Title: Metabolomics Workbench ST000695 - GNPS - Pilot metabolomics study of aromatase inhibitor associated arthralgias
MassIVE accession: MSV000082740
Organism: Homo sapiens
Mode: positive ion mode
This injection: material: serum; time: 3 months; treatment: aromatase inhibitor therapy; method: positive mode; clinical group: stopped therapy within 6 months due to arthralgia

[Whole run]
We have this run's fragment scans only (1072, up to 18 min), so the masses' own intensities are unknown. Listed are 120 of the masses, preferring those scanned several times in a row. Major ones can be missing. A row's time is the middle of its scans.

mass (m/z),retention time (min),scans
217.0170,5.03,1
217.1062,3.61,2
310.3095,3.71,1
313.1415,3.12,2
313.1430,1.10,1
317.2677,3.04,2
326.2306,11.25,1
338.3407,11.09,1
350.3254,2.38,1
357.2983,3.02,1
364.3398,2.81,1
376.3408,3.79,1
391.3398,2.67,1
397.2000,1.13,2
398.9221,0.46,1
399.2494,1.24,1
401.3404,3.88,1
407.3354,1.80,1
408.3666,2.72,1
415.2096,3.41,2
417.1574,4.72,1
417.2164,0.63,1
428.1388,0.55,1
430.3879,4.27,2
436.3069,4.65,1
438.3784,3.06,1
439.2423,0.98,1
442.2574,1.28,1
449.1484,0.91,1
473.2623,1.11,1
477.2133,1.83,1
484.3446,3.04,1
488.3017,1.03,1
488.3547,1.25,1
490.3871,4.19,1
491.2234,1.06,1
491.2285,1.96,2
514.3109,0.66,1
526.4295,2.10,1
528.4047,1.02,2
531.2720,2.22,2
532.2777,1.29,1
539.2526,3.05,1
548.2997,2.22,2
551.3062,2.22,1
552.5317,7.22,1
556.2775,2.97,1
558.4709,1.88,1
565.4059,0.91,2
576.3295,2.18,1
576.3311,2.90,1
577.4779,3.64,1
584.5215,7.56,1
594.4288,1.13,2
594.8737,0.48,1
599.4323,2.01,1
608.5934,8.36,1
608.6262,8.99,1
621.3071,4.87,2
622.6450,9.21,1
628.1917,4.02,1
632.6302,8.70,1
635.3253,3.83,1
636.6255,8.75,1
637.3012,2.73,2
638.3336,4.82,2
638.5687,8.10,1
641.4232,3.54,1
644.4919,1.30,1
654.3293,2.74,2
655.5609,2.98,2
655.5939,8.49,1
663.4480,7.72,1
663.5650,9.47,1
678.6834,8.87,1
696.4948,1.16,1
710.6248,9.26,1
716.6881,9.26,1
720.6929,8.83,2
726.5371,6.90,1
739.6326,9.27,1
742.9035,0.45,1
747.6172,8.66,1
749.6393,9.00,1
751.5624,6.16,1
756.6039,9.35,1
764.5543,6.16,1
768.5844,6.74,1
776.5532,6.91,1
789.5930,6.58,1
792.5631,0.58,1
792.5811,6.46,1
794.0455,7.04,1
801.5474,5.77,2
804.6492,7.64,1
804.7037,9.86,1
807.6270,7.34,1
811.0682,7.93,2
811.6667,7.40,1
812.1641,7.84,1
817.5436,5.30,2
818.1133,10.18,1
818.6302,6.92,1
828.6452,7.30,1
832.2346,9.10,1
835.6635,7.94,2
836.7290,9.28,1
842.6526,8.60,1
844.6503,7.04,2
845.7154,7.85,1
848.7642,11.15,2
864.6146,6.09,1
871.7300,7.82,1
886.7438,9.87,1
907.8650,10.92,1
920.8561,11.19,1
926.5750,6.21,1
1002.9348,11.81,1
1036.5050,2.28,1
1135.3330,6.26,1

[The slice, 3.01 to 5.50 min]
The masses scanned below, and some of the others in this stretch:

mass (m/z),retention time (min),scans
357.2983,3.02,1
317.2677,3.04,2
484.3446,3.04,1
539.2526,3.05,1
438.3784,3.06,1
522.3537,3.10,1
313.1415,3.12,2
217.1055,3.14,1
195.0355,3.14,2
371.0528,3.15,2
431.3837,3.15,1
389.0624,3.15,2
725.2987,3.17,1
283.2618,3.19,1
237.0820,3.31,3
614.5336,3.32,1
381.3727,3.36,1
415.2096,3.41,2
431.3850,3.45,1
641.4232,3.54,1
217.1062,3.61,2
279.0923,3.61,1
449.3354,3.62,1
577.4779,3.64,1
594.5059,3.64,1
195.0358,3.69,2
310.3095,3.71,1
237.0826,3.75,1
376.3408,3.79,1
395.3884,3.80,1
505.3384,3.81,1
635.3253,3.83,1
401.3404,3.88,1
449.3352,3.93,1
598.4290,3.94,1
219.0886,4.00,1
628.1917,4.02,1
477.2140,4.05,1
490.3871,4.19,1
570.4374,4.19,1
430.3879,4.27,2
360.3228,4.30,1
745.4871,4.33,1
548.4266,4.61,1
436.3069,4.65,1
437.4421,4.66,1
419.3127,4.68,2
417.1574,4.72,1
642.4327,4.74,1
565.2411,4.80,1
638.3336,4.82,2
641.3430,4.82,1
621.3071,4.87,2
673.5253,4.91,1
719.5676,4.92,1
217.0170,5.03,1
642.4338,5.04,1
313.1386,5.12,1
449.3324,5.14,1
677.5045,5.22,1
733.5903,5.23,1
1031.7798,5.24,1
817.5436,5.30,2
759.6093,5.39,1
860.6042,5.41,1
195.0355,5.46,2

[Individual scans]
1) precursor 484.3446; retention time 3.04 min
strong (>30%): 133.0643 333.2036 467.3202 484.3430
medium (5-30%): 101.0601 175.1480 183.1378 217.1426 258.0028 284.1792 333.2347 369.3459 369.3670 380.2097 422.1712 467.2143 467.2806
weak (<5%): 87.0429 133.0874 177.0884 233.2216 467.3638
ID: Precursor loses NH3 to 467.3202. Fragments with one fitting formula: 101.0601 C5H9O2+.

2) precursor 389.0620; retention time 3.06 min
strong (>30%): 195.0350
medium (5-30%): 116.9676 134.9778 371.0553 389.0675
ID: Possibly a dimer of the ion at 195.0350. Precursor loses H2O to 371.0553.

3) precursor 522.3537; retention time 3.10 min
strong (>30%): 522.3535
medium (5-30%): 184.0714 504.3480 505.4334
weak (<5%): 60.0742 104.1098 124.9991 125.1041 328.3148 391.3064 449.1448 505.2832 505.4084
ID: Ion formula C26H53NO7P+; adduct and structure open.

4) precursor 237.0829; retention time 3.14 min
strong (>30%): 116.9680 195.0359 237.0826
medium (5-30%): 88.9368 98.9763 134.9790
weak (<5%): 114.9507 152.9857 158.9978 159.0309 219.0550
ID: Reads as inorganic or metal-containing ion.

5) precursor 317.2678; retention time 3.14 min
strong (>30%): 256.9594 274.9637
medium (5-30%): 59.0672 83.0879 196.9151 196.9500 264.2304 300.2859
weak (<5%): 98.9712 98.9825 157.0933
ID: Ion formula probably C18H37O4+. A better scan would help confirm this. Much of the strong signal is not assigned to this ion.

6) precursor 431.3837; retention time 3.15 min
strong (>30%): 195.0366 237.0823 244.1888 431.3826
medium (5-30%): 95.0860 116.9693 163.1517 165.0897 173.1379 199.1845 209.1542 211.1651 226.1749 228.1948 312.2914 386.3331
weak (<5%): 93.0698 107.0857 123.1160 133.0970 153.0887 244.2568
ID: Fragments with one fitting formula: 95.0860 C7H11+, 93.0698 C7H9+.

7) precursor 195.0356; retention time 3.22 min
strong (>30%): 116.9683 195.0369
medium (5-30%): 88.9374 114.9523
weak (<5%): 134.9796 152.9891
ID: Reads as inorganic or metal-containing ion.

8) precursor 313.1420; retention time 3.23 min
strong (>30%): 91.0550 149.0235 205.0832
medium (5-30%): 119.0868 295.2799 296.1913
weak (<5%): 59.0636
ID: [M+H]+ of C19H20O4; probably Benzyl butyl phthalate, CCCCOC(=O)c1ccccc1C(=O)OCc1ccccc1 or a near isomer. Class: Benzene and substituted derivatives. A better scan would help confirm this.
Peaks: 149.0235 = C8H5O3+ (loss of C11H16O) | 91.0550 = C7H7+

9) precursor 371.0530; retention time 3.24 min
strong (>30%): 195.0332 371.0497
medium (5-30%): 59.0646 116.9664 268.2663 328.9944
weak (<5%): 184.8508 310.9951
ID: Reads as metal adduct ion. A better scan would help confirm this.

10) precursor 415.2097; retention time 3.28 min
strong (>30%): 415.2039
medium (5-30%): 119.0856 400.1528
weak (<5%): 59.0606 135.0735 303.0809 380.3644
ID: Fragments with one fitting formula: 119.0856 C9H11+, 59.0606 C2H7N2+.

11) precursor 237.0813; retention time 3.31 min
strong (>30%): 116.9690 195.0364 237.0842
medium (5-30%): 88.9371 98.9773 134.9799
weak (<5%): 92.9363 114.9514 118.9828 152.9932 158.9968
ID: Reads as inorganic or metal-containing ion.

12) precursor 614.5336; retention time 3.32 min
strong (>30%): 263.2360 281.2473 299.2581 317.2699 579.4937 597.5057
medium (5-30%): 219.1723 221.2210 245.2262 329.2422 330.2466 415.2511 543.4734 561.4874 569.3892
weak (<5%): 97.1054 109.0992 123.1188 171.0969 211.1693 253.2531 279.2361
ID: Likely formula C36H68O6 ([M+NH4]+, ion C36H72NO6+).
Peaks: 561.4874 = C36H65O4+ (loss of 2 H2O + NH3) | 317.2699 = C18H37O4+ | 299.2581 = C18H35O3+ | 281.2473 = C18H33O2+ | 263.2360 = C18H31O+ | 245.2262 = C18H29+ | 211.1693 = C13H23O2+

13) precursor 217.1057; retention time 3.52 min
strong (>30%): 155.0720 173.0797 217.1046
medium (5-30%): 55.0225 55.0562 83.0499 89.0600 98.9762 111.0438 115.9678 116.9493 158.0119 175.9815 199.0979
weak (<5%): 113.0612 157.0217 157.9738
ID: Ion formula probably C10H17O5+. The call may need more than this one scan.

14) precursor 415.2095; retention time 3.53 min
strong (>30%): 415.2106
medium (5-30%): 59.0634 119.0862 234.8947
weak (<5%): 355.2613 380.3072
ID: Ion formula probably C24H31O6+.
Peaks: 415.2106 = C24H31O6+ (precursor) | 119.0862 = C9H11+

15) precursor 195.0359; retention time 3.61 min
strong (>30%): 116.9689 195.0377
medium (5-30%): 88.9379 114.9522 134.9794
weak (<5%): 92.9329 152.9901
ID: Reads as inorganic or metal-containing ion.

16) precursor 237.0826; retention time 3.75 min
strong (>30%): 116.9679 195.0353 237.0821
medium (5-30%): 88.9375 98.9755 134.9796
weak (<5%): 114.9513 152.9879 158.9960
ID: Reads as inorganic or metal-containing ion.

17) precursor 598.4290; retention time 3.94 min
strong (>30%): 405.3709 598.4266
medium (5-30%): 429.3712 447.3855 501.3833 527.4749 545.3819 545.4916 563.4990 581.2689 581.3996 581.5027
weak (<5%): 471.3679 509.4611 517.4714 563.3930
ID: Likely formula C33H56O8 ([M+NH4]+, ion C33H60NO8+).
Peaks: 598.4266 = C33H60NO8+ (precursor) | 545.3819 = C33H53O6+ (loss of 2 H2O + NH3) | 447.3855 = C29H51O3+ (loss of C4H9NO5) | 429.3712 = C29H49O2+ (loss of C4H11NO6) | 405.3709 = C27H49O2+ (loss of C6H11NO6)
Ranked candidates for C33H56O8 [M+NH4]+: 21% CCCCCCCCCCCCCCCCCCCCCc1cc(O)cc(OC2OC(C(=O)O)C(O)C(O)C2O)c1 (in silico) | 79% none of these

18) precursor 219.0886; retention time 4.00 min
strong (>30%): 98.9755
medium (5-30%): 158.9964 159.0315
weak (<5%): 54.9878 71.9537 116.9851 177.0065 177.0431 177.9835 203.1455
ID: Reads as metal adduct ion.

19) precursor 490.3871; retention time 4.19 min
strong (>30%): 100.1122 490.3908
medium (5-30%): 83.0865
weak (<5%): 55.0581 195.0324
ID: Ion formula C30H52NO4+; adduct and structure open. Class: Steroids and steroid derivatives.
Peaks: 490.3908 = C30H52NO4+ (precursor) | 100.1122 = C6H14N+ | 83.0865 = C6H11+

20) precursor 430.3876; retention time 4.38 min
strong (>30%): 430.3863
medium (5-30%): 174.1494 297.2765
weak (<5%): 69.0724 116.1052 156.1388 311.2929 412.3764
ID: Fragments with one fitting formula: 174.1494 C9H20NO2+, 156.1388 C9H18NO+.

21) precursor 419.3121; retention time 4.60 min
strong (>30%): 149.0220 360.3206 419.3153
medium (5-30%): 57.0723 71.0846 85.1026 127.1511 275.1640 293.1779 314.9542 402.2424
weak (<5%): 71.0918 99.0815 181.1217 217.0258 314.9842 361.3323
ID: Ion formula C26H43O4+; adduct and structure open. A better scan would help confirm this.

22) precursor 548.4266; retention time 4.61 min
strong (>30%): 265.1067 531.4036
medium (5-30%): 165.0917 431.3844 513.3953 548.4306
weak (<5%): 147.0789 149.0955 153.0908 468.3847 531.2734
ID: [M+NH4]+ of C33H54O5: vitamin e succinate, Cc1c(C)c2c(c(C)c1OC(=O)CCC(=O)O)CCC(C)(CCCC(C)CCCC(C)CCCC(C)C)O2, or an isomer much like it. Class: Prenol lipids.
Peaks: 548.4306 = C33H58NO5+ (precursor) | 531.4036 = C33H55O5+ (loss of NH3) | 513.3953 = C33H53O4+ (loss of H2O + NH3) | 265.1067 = C14H17O5+ | 165.0917 = C10H13O2+

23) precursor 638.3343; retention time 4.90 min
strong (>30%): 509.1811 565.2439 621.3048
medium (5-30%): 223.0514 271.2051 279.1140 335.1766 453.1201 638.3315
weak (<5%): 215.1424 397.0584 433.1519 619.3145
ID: Ion formula probably C33H54NO7P2+. This ion alone may not settle the call.

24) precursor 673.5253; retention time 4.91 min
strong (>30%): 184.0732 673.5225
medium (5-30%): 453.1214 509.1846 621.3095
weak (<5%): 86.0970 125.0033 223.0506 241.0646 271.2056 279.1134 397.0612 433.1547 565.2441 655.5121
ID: Level 3: SM 32:2;O2 | C37H73N2O6P | [M+H]+.
Peaks: 673.5225 = C37H74N2O6P+ (precursor) | 271.2056 = C19H27O+ | 184.0732 = C5H15NO4P+

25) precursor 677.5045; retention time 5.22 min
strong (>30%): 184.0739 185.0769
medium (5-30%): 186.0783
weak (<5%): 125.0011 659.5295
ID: Tentative formulas, best first: C39H69N2O7+, score 0.17.

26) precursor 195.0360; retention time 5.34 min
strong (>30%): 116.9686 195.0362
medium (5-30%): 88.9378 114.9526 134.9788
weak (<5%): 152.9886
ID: Reads as inorganic or metal-containing ion.

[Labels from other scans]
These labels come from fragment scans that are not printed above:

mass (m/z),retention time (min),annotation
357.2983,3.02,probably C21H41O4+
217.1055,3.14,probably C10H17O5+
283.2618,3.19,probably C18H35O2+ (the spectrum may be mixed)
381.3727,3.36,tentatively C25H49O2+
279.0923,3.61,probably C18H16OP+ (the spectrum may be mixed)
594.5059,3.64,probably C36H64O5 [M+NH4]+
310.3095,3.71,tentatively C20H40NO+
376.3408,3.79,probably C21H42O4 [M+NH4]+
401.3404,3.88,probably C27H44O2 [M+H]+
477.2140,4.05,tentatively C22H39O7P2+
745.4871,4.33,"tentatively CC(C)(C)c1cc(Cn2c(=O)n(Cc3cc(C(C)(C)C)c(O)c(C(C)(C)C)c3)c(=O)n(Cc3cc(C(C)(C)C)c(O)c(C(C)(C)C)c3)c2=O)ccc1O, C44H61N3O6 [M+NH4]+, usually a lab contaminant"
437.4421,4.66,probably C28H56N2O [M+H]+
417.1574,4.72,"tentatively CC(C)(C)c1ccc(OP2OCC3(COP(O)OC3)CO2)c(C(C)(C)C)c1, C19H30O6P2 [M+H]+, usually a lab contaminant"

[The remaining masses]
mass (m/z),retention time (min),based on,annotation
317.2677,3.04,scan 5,tentatively C18H37O4+ (the spectrum may be mixed)
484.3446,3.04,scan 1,unknown
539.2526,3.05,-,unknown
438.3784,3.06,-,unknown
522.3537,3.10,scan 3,probably C26H53NO7P+
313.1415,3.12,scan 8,"likely Benzyl butyl phthalate or an isomer, C19H20O4 [M+H]+, usually a lab contaminant"
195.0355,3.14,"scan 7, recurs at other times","probably an inorganic or metal-containing ion (perhaps background, or a peak's tail)"
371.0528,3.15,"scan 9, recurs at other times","probably a metal adduct ion (perhaps background, or a peak's tail)"
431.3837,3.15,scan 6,unknown
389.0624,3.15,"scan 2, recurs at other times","unknown (perhaps background, or a peak's tail)"
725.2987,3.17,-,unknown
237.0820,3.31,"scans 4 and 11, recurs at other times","probably an inorganic or metal-containing ion (perhaps background, or a peak's tail)"
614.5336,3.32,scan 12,probably C36H68O6 [M+NH4]+
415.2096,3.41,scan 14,tentatively C24H31O6+
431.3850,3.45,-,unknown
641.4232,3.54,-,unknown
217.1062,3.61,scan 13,tentatively C10H17O5+
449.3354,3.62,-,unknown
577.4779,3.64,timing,probably [M+H]+ of the molecule that gives 594.5059 (C36H64O5)
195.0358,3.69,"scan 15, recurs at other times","probably an inorganic or metal-containing ion (perhaps background, or a peak's tail)"
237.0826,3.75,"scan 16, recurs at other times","probably an inorganic or metal-containing ion (perhaps background, or a peak's tail)"
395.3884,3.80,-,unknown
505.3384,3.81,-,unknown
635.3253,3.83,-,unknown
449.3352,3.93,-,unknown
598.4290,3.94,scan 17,probably C33H56O8 [M+NH4]+
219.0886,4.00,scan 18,probably a metal adduct ion
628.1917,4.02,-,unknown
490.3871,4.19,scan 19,C30H52NO4+
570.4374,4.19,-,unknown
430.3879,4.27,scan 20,unknown
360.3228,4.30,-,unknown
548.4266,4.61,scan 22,"vitamin e succinate or an isomer, C33H54O5 [M+NH4]+"
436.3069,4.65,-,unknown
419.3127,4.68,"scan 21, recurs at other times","probably C26H43O4+ (perhaps background, or a peak's tail)"
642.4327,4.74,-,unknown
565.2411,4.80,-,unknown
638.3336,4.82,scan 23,tentatively C33H54NO7P2+
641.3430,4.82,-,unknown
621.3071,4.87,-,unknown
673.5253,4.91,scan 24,"SM 32:2;O2, C37H73N2O6P [M+H]+"
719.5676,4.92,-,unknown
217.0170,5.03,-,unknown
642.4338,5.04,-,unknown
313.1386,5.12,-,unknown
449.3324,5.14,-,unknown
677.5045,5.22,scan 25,unknown
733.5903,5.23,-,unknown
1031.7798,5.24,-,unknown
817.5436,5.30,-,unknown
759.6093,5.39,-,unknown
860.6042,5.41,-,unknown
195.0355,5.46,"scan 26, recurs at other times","probably an inorganic or metal-containing ion (perhaps background, or a peak's tail)"

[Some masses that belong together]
- At 3.64 min, 2 masses probably come from one molecule, C36H64O5: 594.5059 [M+NH4]+ and 577.4779 [M+H]+.